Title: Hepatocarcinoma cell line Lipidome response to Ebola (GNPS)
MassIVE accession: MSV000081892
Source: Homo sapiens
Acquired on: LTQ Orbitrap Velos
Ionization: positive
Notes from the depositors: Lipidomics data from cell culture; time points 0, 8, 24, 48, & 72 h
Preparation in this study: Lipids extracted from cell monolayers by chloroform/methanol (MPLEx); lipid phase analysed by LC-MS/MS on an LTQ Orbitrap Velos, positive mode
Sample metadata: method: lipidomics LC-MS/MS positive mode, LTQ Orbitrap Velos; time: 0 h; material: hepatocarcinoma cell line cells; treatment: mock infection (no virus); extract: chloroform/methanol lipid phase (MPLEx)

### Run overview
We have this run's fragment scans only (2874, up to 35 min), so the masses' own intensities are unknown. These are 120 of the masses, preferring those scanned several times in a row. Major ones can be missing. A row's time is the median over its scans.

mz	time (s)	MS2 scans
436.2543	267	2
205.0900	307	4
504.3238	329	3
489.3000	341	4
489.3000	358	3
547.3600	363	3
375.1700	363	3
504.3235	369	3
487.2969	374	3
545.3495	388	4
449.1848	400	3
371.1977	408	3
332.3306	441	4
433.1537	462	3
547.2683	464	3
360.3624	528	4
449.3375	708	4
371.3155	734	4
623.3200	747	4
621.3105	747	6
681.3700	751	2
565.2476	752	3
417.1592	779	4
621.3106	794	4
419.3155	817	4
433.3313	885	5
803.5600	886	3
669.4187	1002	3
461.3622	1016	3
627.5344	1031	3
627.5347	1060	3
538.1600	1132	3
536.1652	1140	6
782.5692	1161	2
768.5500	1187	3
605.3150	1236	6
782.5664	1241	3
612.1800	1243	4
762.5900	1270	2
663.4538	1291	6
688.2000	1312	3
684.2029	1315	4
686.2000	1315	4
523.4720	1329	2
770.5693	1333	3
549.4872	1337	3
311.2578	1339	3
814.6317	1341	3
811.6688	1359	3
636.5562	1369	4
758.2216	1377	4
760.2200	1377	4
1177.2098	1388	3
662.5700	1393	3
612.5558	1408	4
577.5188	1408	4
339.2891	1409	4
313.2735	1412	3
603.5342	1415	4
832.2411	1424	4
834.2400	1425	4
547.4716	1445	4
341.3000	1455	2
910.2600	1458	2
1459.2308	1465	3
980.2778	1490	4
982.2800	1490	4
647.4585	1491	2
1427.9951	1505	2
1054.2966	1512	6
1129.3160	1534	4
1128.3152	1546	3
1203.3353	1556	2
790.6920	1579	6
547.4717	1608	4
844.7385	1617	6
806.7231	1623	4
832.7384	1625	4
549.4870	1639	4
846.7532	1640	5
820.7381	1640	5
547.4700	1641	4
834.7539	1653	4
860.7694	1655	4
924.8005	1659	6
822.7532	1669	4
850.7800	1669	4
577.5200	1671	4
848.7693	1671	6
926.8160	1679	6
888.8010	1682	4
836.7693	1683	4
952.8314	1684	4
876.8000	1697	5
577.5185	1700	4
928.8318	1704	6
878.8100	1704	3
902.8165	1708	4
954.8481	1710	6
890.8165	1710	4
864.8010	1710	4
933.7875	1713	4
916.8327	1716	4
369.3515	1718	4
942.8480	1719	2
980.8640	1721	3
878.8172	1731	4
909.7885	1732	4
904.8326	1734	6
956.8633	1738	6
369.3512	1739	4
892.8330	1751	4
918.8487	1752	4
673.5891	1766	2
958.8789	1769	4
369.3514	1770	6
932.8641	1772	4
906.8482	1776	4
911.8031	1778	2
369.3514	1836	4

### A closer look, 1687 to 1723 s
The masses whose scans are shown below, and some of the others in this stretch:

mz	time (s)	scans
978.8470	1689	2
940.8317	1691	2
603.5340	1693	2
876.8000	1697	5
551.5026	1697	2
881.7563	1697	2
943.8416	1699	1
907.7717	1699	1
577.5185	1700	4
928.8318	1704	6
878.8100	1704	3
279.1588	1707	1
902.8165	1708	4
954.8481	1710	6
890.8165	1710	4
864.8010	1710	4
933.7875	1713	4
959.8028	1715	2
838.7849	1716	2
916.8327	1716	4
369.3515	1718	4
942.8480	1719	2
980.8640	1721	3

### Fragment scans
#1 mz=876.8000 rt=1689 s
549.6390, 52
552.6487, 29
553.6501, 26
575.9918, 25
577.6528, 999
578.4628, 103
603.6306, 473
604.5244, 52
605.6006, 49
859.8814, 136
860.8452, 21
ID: The ion is C55H106NO6+. This scan alone may not settle the call. Estimated probability 0.98.

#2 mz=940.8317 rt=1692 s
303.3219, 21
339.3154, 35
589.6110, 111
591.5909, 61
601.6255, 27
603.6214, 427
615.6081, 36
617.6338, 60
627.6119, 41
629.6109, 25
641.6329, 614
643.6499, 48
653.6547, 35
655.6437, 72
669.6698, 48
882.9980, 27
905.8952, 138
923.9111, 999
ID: Best ion formula, uncertain: C60H110NO6+.

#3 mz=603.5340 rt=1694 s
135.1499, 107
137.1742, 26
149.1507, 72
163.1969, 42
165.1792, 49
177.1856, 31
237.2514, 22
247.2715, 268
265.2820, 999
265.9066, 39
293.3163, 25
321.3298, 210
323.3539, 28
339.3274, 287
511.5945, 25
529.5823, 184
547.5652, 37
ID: Best ion formula, uncertain: C39H71O4+. This scan alone may not settle the call. Some main peaks are unassigned, so the spectrum may be mixed.

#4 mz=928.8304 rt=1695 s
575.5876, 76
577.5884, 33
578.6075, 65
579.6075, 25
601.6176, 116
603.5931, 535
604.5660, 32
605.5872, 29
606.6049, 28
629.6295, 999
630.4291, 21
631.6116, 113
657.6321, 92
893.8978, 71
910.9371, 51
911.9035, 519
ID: Best ion formula, uncertain: C59H110NO6+. This scan alone may not settle the call.

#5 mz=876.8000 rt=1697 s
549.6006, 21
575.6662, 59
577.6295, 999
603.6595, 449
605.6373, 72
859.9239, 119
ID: C55H106NO6+; most likely C55H102O6 as [M+NH4]+. No structure assigned. Estimated probability 0.92. Likely class: Glycerolipids. This scan alone may not settle the call.
Assigned peaks:
  577.6295 = C40H81O+

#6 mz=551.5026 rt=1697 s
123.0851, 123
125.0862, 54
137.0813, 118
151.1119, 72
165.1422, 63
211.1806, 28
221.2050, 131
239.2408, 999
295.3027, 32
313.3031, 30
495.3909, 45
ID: Best ion formula, uncertain: C35H67O4+. This scan alone may not settle the call.

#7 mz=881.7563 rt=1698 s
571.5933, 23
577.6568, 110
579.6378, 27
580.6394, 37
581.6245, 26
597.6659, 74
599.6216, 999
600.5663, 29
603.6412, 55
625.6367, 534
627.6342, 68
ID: Elutes with scan 5, and together they fit one molecule, C55H102O6, as [M+NH4]+ there and [M+Na]+ here. That would make the ion C55H102NaO6+.

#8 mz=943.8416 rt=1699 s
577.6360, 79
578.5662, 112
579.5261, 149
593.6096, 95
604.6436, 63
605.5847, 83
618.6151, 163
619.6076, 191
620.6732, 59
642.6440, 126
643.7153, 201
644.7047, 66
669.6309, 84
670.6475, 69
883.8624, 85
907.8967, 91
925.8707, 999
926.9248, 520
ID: Best ion formula, uncertain: C59H111N2O6+. This ion alone may not settle the call. Some main peaks are unassigned, so the spectrum may be mixed.

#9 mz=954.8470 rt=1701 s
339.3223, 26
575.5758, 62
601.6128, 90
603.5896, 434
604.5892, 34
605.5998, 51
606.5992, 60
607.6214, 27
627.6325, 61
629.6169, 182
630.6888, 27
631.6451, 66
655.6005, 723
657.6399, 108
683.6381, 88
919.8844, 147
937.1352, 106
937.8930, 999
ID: The ion is C61H112NO6+.

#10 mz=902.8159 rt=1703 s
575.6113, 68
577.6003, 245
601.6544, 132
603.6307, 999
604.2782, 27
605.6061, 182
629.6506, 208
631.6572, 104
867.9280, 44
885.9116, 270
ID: Best ion formula, uncertain: C57H108NO6+. Estimated probability 0.76.
Assigned peaks:
  575.6113 = C40H79O+

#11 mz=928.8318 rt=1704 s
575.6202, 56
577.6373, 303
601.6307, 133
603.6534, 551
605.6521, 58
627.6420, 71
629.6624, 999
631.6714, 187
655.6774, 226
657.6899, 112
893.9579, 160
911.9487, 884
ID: C59H110NO6+; most likely C59H106O6 as [M+NH4]+. No structure assigned.

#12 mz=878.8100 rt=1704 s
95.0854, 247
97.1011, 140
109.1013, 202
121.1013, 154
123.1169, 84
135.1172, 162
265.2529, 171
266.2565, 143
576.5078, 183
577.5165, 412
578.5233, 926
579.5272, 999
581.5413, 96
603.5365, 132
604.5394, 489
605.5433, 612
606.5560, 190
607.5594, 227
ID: Best ion formula, uncertain: C55H106NO6+. The selected precursor is its M+2 isotope peak.

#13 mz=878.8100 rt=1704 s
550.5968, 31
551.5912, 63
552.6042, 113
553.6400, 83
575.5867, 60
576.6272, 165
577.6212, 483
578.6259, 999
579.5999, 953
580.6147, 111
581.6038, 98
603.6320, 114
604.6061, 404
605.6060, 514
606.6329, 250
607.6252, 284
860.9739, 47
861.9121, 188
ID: Best ion formula, uncertain: C55H106NO6+. The selected precursor is its M+2 isotope peak.

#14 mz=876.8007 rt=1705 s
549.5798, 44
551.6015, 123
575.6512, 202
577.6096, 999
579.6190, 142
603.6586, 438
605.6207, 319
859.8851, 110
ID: The ion is C55H106NO6+. This scan alone may not settle the call.

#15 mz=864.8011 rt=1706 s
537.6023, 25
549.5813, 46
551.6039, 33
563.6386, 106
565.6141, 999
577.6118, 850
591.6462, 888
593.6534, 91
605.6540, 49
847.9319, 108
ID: Best ion formula, uncertain: C54H106NO6+. This scan alone may not settle the call.

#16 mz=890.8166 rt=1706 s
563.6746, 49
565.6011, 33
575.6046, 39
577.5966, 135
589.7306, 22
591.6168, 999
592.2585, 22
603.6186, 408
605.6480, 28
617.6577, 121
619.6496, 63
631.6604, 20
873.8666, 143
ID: The ion is C56H108NO6+. This scan alone may not settle the call.

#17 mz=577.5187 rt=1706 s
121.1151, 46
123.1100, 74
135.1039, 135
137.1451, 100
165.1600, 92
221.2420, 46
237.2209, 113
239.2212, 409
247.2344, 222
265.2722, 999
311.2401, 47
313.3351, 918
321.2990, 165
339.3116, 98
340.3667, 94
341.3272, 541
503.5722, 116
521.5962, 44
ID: The ion is C37H69O4+. This scan alone may not settle the call. Some main peaks are unassigned, so the spectrum may be mixed.

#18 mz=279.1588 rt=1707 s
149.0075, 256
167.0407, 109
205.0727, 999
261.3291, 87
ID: The ion is C16H23O4+. This scan alone may not settle the call. Some main peaks are unassigned, so the spectrum may be mixed.

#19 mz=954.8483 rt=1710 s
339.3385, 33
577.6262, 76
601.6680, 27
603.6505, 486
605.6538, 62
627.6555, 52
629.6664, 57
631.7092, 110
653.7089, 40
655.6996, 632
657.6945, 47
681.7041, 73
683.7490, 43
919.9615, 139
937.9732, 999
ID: Best ion formula, uncertain: C61H112NO6+.

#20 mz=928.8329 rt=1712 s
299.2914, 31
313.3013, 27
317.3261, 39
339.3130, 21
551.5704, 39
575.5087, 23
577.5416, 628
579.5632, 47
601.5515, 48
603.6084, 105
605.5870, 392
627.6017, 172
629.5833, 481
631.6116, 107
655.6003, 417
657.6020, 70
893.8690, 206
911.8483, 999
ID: The ion is C59H110NO6+.

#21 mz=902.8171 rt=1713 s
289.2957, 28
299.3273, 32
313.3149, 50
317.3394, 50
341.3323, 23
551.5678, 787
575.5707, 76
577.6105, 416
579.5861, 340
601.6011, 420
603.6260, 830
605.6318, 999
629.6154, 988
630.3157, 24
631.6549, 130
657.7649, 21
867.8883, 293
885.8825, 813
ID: The ion is C57H108NO6+.

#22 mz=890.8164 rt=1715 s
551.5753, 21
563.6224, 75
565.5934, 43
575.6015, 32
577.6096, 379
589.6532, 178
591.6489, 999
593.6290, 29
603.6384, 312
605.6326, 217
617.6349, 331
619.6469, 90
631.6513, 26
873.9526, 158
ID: Best ion formula, uncertain: C56H108NO6+. This scan alone may not settle the call.

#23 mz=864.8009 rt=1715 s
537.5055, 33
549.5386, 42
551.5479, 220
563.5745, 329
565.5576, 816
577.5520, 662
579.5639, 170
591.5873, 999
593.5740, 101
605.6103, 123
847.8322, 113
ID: Best ion formula, uncertain: C54H106NO6+. This scan alone may not settle the call.

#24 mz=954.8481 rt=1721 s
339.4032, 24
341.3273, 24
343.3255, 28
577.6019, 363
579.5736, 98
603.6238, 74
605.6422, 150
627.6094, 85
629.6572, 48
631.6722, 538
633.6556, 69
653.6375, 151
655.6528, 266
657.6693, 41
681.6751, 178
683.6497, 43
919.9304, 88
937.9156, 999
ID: Best ion formula, uncertain: C61H112NO6+.

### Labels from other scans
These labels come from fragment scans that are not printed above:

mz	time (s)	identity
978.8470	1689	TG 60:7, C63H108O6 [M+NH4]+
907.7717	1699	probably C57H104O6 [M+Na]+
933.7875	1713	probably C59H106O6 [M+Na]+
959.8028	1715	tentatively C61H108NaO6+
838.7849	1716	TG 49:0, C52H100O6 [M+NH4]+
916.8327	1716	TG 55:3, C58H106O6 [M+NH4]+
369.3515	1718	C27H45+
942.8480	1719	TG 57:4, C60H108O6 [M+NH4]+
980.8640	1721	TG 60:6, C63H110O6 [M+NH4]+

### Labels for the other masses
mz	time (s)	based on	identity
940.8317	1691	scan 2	tentatively C60H110NO6+
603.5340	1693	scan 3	tentatively C39H71O4+ (the spectrum may be mixed)
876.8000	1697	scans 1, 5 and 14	probably C55H102O6 [M+NH4]+
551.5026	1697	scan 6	tentatively C35H67O4+
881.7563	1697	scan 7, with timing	probably [M+Na]+ of the molecule that gives 876.8000 (C55H102O6)
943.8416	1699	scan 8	tentatively C59H111N2O6+ (the spectrum may be mixed)
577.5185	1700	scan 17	probably C37H69O4+ (the spectrum may be mixed)
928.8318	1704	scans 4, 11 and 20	probably C59H106O6 [M+NH4]+
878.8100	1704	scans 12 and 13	perhaps an isotope peak of C55H106NO6+
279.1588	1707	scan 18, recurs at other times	probably C16H23O4+ (the spectrum may be mixed) (perhaps background, or a peak's tail)
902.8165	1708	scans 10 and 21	tentatively C57H108NO6+
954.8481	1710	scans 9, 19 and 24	probably C61H112NO6+
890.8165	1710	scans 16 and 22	probably C56H108NO6+
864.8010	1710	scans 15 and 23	tentatively C54H106NO6+

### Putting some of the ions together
- At 1697 s, 2 masses probably come from one molecule, C55H102O6: 876.8000 [M+NH4]+ and 881.7563 [M+Na]+.